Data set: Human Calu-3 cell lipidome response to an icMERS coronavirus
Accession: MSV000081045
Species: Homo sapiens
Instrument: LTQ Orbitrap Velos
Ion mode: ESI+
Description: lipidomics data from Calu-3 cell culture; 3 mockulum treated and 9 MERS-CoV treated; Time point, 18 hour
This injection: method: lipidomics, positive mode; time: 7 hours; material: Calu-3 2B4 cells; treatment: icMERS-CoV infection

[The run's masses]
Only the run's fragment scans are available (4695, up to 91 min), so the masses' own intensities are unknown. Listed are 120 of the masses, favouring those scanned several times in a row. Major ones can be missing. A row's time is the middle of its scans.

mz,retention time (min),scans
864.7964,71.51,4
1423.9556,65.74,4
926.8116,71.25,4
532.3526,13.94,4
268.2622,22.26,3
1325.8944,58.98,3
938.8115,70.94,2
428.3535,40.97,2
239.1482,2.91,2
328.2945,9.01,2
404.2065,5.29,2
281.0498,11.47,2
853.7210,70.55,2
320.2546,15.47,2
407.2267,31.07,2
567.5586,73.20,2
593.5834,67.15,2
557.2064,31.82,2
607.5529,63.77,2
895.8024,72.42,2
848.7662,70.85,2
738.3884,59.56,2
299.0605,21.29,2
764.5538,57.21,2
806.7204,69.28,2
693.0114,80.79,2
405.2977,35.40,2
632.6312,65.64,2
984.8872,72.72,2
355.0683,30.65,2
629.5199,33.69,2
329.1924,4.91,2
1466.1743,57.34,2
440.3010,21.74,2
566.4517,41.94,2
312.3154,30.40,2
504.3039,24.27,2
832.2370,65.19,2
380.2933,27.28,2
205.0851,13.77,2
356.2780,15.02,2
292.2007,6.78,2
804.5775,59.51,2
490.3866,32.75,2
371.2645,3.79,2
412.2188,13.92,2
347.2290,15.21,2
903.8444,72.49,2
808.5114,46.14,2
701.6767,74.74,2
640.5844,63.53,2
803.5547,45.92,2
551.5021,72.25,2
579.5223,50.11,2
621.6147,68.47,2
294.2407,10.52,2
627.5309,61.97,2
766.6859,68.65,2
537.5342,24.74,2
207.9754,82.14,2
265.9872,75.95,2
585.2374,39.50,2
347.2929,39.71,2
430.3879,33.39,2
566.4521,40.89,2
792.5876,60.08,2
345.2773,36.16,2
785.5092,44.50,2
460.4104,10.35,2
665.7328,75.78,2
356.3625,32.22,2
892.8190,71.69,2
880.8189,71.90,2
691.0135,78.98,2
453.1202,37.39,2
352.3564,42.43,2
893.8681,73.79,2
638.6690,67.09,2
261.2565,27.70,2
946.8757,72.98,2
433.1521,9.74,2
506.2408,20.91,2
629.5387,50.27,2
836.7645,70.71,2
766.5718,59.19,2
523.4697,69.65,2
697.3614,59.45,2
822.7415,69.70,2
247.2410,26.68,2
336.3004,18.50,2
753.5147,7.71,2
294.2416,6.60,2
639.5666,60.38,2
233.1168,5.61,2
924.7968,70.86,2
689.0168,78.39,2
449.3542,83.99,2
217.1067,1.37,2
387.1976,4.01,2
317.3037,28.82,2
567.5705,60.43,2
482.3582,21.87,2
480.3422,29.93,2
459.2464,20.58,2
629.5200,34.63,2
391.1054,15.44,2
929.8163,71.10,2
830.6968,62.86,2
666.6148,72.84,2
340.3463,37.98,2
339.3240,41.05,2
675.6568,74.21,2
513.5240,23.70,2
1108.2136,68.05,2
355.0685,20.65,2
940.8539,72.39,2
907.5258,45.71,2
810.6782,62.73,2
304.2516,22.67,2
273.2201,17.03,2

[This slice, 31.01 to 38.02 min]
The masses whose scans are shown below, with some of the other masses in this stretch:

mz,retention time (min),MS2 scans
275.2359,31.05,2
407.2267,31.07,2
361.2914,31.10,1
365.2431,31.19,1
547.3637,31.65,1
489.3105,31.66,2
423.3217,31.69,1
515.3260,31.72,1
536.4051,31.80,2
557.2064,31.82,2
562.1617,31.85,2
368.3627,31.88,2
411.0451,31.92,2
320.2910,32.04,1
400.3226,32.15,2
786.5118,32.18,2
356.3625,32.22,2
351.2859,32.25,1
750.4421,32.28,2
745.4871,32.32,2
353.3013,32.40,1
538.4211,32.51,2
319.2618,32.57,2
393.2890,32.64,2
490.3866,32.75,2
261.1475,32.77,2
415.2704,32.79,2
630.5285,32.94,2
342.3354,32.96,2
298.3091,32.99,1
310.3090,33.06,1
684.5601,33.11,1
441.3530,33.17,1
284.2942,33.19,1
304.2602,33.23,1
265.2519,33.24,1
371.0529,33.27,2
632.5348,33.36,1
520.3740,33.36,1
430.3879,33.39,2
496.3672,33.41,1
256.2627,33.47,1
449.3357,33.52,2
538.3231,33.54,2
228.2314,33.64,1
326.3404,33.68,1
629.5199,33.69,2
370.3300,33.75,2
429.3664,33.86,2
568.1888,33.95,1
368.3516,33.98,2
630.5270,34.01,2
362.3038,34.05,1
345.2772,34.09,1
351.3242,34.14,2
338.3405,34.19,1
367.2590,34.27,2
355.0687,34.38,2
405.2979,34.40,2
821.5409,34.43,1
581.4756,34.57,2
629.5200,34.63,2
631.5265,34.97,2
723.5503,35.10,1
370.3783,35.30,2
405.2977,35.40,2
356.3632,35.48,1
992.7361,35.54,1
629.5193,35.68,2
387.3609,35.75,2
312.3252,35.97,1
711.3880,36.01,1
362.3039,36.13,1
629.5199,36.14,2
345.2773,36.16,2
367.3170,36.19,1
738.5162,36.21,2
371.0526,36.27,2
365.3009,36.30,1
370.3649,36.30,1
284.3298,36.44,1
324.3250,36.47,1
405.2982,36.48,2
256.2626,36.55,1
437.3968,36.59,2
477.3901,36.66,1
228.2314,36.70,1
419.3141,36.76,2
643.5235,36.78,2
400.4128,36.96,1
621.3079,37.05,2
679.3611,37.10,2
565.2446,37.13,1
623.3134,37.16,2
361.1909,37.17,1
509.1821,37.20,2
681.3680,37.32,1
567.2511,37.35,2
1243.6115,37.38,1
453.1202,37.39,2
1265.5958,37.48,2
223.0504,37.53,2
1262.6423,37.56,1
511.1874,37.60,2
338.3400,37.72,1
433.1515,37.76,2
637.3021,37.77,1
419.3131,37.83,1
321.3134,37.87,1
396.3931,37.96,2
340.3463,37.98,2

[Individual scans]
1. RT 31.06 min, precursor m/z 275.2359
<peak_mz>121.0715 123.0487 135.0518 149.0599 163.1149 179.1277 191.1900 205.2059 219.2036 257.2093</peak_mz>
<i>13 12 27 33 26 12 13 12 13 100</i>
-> Composition C19H31O+; not identified further. A better scan would help confirm this. Much of the strong signal is not assigned to this ion.

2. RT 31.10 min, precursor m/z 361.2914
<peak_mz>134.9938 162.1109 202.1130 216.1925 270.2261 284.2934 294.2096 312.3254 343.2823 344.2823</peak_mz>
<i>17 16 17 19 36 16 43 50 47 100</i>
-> Mass differences fit H2O to 343.2823.

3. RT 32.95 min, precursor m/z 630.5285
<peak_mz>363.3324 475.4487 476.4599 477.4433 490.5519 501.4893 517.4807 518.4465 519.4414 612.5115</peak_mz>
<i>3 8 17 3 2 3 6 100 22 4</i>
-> Likely inorganic or metal-containing ion. A better scan would help confirm this. Confidence 0.75.

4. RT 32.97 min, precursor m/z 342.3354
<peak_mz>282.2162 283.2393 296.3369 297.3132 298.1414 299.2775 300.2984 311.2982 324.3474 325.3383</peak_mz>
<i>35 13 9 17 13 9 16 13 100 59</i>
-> Composition C21H44NO2+; not identified further. A better scan would help confirm this. Much of the strong signal is not assigned to this ion.

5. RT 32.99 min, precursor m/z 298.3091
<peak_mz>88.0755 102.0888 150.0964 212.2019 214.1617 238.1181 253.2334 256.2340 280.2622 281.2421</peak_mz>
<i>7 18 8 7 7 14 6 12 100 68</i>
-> Ion formula probably C19H40NO+.

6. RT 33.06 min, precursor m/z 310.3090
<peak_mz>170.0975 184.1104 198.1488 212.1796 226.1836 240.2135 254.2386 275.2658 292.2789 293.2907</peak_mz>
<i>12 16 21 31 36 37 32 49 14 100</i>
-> Ion formula probably C20H40NO+. A better scan would help confirm this. Much of the strong signal is not assigned to this ion.

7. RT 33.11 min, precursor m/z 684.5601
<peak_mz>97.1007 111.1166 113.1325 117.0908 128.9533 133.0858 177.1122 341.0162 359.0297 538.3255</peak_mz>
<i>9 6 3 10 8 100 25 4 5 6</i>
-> Tentatively CCCCCCCCCCCCCCCCCCOCCOCCOCCOCCOCCOCCOCCOCCOCCO or a related isomer (C36H74O10, [M+NH4]+). Confidence 0.61. Likely class: Organooxygen compounds.
Peaks: m/z 97.1007 C7H13+ | m/z 111.1166 C8H15+ | m/z 117.0908 C6H13O2+

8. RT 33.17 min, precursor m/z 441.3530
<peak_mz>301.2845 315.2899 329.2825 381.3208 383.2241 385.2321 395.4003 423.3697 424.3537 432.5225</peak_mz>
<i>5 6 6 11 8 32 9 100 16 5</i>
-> Composition C24H50NaO5+; not identified further. This ion alone may not settle the call.

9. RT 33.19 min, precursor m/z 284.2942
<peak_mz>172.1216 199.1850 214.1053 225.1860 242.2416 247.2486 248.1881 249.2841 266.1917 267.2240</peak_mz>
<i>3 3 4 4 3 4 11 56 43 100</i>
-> Ion formula probably C18H38NO+. A better scan would help confirm this. Much of the strong signal is not assigned to this ion.

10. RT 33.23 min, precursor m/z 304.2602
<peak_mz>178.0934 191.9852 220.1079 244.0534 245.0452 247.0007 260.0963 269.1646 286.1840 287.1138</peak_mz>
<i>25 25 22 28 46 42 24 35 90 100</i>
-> Composition C18H35NNaO+; not identified further. This ion alone may not settle the call. Much of the strong signal is not assigned to this ion.

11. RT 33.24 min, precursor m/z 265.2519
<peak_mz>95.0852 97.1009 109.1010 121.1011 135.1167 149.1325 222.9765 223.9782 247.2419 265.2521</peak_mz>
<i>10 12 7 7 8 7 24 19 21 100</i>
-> Composition C18H33O+; not identified further. Confidence 1.00. Likely class: Fatty Acyls.
Peaks: m/z 95.0852 C7H11+ | m/z 97.1009 C7H13+ | m/z 109.1010 C8H13+ | m/z 121.1011 C9H13+ | m/z 135.1167 C10H15+ | m/z 149.1325 C11H17+ | m/z 247.2419 C18H31+ loss of H2O | m/z 265.2521 C18H33O+ (precursor)

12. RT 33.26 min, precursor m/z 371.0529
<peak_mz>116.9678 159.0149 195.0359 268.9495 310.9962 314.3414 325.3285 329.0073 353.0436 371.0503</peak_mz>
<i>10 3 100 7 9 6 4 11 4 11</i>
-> Likely metal adduct ion. A better scan would help confirm this. Confidence 0.76.

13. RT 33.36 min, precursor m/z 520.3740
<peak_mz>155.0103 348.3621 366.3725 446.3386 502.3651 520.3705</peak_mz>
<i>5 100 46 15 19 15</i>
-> Likely the lipid LPC O-19:2 (C27H54NO6P, [M+H]+). Confidence 0.81.
Peaks: m/z 155.0103 C3H8O5P+ | m/z 348.3621 C24H46N+ | m/z 366.3725 C24H48NO+ | m/z 446.3386 C24H49NO4P+ loss of C3H6O2 | m/z 502.3651 C27H53NO5P+ loss of H2O | m/z 520.3705 C27H55NO6P+ (precursor)

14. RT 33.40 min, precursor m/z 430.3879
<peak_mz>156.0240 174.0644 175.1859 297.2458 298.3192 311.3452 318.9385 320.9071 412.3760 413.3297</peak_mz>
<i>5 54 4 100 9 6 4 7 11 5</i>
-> Composition C25H52NO4+; not identified further. A better scan would help confirm this. Much of the strong signal is not assigned to this ion.

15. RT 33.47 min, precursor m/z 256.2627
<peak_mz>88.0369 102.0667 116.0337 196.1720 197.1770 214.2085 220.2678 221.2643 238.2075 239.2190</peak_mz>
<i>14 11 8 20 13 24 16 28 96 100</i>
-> Ion formula probably C16H34NO+. A better scan would help confirm this. Much of the strong signal is not assigned to this ion.

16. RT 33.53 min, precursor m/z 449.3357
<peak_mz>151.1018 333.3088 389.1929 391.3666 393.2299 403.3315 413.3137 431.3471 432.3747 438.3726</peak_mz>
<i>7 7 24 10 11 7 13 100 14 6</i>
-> Ion formula probably C26H45N2O4+. A better scan would help confirm this. Much of the strong signal is not assigned to this ion.

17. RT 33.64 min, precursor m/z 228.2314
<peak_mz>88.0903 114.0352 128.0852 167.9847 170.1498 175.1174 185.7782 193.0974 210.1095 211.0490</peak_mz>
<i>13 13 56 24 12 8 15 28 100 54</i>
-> Ion formula probably C14H30NO+. A better scan would help confirm this. Much of the strong signal is not assigned to this ion.

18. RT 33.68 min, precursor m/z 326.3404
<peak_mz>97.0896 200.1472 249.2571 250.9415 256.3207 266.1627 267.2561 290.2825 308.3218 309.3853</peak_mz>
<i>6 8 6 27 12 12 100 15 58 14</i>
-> Ion formula probably C21H44NO+.

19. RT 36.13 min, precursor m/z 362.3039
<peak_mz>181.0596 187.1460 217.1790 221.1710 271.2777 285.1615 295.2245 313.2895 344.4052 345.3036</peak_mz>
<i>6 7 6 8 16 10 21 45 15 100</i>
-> Ion formula probably C23H40NO2+. Confidence 0.89.
Peaks: m/z 345.3036 C23H39NO+•

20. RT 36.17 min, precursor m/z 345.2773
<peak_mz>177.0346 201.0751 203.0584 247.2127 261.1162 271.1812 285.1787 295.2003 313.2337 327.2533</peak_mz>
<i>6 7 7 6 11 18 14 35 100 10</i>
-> Composition C23H37O2+; not identified further. A better scan would help confirm this. Much of the strong signal is not assigned to this ion.

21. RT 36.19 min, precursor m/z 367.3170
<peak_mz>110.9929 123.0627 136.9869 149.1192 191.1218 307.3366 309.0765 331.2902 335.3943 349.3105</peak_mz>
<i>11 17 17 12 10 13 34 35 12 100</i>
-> Ion formula probably C21H44NaO3+. This ion alone may not settle the call.

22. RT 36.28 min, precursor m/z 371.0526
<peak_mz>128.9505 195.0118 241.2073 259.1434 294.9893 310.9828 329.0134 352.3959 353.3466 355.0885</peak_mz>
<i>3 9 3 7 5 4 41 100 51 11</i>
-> Likely metal adduct ion. A better scan would help confirm this. Confidence 0.76.

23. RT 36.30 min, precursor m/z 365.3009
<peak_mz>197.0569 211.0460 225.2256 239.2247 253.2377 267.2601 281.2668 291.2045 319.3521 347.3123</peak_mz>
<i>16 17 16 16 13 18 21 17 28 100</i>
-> Ion formula probably C21H42NaO3+. This ion alone may not settle the call. Much of the strong signal is not assigned to this ion.

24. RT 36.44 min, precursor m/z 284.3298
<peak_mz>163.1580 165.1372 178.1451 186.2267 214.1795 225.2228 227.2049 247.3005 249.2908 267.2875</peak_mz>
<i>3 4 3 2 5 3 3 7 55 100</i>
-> Ion formula probably C19H42N+. Much of the strong signal is not assigned to this ion.

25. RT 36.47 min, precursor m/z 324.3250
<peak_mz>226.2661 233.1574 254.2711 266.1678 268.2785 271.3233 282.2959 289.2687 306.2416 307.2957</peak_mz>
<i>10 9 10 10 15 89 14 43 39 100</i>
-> Ion formula probably C21H42NO+. A better scan would help confirm this.

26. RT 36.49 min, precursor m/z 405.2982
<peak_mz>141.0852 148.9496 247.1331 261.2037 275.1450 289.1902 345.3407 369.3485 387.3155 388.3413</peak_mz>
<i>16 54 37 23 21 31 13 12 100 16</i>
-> Ion formula probably C25H41O4+. A better scan would help confirm this. Much of the strong signal is not assigned to this ion.

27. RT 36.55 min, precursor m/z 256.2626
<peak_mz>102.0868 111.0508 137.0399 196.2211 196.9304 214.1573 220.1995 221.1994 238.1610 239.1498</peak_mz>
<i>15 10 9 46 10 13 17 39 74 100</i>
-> Ion formula probably C16H34NO+. A better scan would help confirm this. Much of the strong signal is not assigned to this ion.

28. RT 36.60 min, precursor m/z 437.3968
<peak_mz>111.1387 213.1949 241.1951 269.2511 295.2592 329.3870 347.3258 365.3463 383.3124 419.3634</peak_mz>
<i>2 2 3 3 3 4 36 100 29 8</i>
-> Ion formula probably C28H53O3+. A better scan would help confirm this. Much of the strong signal is not assigned to this ion.

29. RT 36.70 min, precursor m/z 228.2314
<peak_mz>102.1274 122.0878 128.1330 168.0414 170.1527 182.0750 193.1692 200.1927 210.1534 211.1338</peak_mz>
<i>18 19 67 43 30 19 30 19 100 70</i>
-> Ion formula probably C14H30NO+. May be an in-source fragment. Much of the strong signal is not assigned to this ion.

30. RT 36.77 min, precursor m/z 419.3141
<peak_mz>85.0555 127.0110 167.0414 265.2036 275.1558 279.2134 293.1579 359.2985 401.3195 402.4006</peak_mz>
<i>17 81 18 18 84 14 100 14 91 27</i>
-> Ion formula probably C26H43O4+. A better scan would help confirm this. Much of the strong signal is not assigned to this ion.

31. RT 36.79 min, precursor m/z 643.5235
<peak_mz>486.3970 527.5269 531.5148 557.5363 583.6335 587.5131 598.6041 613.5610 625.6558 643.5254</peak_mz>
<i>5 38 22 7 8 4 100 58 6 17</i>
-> Likely inorganic or metal-containing ion. Confidence 0.65.

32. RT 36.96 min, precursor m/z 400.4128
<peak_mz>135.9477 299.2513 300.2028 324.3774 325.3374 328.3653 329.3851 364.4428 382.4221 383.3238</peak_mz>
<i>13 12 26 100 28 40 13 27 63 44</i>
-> Ion formula probably C25H54NO2+.

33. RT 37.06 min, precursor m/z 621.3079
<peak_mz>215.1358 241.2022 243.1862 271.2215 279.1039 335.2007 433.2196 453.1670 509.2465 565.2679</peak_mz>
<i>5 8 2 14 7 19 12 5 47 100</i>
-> Composition C33H51O7P2+; not identified further. A better scan would help confirm this.

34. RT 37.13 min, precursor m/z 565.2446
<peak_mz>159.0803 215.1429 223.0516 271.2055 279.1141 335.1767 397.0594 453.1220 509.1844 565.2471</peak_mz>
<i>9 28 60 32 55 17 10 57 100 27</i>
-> Ion formula probably C29H43O7P2+. Confidence 0.58.
Peaks: m/z 159.0803 C11H11O+ | m/z 215.1429 C15H19O+ | m/z 223.0516 C11H12O3P+ | m/z 271.2055 C19H27O+ | m/z 279.1141 C15H20O3P+ | m/z 335.1767 C19H28O3P+ | m/z 397.0594 C17H19O7P2+ | m/z 453.1220 C21H27O7P2+ | m/z 509.1844 C25H35O7P2+ loss of C4H8 | m/z 565.2471 C29H43O7P2+ (precursor)

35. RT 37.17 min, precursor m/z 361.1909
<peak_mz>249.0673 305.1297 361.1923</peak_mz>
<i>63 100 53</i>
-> Ion formula probably C21H30O3P+. Confidence 0.63. Likely class: Benzene and substituted derivatives.
Candidates for C21H29O3P [M+H]+, with the chance of each: CC(C)(C)c1ccc(OP(C)(=O)Oc2ccc(C(C)(C)C)cc2)cc1 19% | CC(C)(C)c1ccccc1OP(C)(=O)Oc1ccccc1C(C)(C)C (in silico) 3% | something else 78%
Peaks: m/z 249.0673 C13H14O3P+ | m/z 305.1297 C17H22O3P+ loss of C4H8 | m/z 361.1923 C21H30O3P+ (precursor)

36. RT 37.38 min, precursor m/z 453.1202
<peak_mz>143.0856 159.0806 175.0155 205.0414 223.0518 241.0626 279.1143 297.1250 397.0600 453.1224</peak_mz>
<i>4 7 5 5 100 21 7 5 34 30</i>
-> Mass differences fit C4H8 to 397.0600. Ranked ion formulas (unconfirmed): C21H27O7P2+, score 0.34.

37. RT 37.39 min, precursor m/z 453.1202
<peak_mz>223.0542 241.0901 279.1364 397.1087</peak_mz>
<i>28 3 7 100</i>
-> Ranked ion formulas (unconfirmed): C22H21N4O5S+, score 0.21.

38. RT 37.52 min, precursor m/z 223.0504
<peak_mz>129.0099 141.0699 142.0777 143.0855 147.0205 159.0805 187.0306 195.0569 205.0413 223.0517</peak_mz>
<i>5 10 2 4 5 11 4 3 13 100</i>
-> Mass differences fit H2O to 205.0413, CO to 195.0569, 2 H2O to 187.0306. Ranked ion formulas (unconfirmed): C12H12ClO2+, score 0.85. Assuming C12H12ClO2+: assigned product ions: 205.0413 C12H10ClO+, 195.0569 C11H12ClO+, 187.0306 C12H8Cl+, 159.0805 C11H11O+, 147.0205 C6H8ClO2+, 143.0855 C11H11+, 141.0699 C11H9+, 129.0099 C6H6ClO+.

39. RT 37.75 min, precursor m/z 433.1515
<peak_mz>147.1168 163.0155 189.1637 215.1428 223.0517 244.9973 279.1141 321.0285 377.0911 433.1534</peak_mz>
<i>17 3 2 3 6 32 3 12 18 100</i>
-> Mass differences fit C4H8 to 377.0911. Fragments with one fitting formula: 147.1168 C11H15+. Ranked ion formulas (unconfirmed): C19H31O7P2+, score 0.24.

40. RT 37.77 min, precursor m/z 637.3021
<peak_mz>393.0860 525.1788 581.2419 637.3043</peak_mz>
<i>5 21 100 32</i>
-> Mass differences fit C4H8 to 581.2419. Ranked ion formulas (unconfirmed): C33H49O10S+, score 0.35; C29H49O15+, score 0.32.

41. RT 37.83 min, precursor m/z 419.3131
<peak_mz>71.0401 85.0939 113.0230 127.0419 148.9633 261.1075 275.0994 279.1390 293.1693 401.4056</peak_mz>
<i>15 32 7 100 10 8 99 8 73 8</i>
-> Composition C26H43O4+; not identified further. A better scan would help confirm this. Much of the strong signal is not assigned to this ion.

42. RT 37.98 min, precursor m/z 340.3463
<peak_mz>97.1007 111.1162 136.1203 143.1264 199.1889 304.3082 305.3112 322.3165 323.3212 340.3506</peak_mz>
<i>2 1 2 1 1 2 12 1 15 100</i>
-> Mass differences fit NH3 to 323.3212, H2O + NH3 to 305.3112. Fragments with one fitting formula: 111.1162 C8H15+, 97.1007 C7H13+.

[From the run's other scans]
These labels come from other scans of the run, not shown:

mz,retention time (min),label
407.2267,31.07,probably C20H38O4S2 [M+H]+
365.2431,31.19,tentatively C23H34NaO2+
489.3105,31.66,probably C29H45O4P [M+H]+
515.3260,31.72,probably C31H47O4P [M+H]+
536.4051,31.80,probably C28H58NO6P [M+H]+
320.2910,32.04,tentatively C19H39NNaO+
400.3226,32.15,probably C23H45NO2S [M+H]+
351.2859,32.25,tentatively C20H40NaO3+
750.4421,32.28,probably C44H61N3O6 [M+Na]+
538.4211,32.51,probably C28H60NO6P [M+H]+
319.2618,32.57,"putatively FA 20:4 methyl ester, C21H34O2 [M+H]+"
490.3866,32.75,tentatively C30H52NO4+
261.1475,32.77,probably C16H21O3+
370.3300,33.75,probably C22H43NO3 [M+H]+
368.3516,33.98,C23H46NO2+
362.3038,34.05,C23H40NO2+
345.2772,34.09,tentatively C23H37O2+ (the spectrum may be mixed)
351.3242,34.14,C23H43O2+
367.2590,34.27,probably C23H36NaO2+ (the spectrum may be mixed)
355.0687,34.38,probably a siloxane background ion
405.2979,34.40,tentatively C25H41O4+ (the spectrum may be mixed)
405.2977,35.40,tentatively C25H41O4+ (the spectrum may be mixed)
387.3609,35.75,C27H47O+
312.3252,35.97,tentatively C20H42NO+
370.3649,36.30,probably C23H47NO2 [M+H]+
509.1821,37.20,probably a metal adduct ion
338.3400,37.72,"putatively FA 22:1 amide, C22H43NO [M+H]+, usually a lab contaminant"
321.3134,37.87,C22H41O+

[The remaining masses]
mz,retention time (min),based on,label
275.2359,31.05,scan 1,probably C19H31O+ (the spectrum may be mixed)
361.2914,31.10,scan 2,not assigned
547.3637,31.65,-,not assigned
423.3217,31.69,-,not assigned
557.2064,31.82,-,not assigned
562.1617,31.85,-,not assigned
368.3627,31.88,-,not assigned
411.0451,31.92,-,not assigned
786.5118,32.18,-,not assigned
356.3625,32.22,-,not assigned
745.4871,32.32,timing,probably [M+NH4]+ of the molecule that gives 750.4421 (C44H61N3O6)
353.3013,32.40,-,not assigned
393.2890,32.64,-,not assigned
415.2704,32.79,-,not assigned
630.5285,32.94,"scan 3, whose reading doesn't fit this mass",not assigned
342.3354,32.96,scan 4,probably C21H44NO2+ (the spectrum may be mixed)
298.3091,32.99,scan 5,tentatively C19H40NO+
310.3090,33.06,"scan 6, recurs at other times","tentatively C20H40NO+ (the spectrum may be mixed) (perhaps background, or a peak's tail)"
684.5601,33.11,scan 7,"tentatively CCCCCCCCCCCCCCCCCCOCCOCCOCCOCCOCCOCCOCCOCCOCCO or an isomer, C36H74O10 [M+NH4]+, usually a lab contaminant"
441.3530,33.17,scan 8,probably C24H50NaO5+
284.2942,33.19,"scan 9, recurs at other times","tentatively C18H38NO+ (the spectrum may be mixed) (perhaps background, or a peak's tail)"
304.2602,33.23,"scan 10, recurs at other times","probably C18H35NNaO+ (the spectrum may be mixed) (perhaps background, or a peak's tail)"
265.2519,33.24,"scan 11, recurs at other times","C18H33O+ (perhaps background, or a peak's tail)"
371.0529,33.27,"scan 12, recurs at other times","probably a metal adduct ion (perhaps background, or a peak's tail)"
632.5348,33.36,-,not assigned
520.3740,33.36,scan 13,"likely LPC O-19:2, C27H54NO6P [M+H]+"
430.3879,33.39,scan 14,probably C25H52NO4+ (the spectrum may be mixed)
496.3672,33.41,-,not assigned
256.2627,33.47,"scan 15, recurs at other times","tentatively C16H34NO+ (the spectrum may be mixed) (perhaps background, or a peak's tail)"
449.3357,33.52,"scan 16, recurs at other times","tentatively C26H45N2O4+ (the spectrum may be mixed) (perhaps background, or a peak's tail)"
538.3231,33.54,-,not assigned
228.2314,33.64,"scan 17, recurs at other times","tentatively C14H30NO+ (the spectrum may be mixed) (perhaps background, or a peak's tail)"
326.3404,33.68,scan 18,tentatively C21H44NO+
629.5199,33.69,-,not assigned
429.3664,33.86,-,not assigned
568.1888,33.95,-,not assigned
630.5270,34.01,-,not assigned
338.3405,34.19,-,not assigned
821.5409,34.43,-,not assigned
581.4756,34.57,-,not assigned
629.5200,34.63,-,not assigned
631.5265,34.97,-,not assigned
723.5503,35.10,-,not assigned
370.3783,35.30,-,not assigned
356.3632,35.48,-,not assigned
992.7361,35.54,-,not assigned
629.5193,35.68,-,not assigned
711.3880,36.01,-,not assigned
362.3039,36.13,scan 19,tentatively C23H40NO2+
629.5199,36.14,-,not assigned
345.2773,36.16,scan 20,probably C23H37O2+ (the spectrum may be mixed)
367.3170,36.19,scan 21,tentatively C21H44NaO3+
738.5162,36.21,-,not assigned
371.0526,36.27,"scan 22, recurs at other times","probably a metal adduct ion (perhaps background, or a peak's tail)"
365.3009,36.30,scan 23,tentatively C21H42NaO3+ (the spectrum may be mixed)
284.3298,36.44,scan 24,tentatively C19H42N+ (the spectrum may be mixed)
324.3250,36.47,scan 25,tentatively C21H42NO+
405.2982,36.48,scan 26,tentatively C25H41O4+ (the spectrum may be mixed)
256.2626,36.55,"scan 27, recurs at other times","tentatively C16H34NO+ (the spectrum may be mixed) (perhaps background, or a peak's tail)"
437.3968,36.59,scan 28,tentatively C28H53O3+ (the spectrum may be mixed)
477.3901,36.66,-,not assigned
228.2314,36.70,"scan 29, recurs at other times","tentatively C14H30NO+ (the spectrum may be mixed) (perhaps background, or a peak's tail)"
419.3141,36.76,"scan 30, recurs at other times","tentatively C26H43O4+ (the spectrum may be mixed) (perhaps background, or a peak's tail)"
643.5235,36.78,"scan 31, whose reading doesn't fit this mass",not assigned
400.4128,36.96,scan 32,tentatively C25H54NO2+
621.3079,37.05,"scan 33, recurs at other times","probably C33H51O7P2+ (perhaps background, or a peak's tail)"
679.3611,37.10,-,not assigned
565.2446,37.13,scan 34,tentatively C29H43O7P2+
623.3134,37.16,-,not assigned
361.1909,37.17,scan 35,tentatively C21H30O3P+
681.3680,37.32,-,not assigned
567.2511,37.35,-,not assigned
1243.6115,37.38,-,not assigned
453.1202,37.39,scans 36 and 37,not assigned
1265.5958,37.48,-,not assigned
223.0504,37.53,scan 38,not assigned
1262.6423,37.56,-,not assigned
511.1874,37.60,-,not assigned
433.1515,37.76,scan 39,not assigned
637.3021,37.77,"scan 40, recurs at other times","not assigned (perhaps background, or a peak's tail)"
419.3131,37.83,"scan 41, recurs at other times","probably C26H43O4+ (the spectrum may be mixed) (perhaps background, or a peak's tail)"
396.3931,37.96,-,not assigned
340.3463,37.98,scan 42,not assigned

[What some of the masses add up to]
- At 32.28 min, 2 masses probably come from one molecule, C44H61N3O6: 750.4421 [M+Na]+ and 745.4871 [M+NH4]+.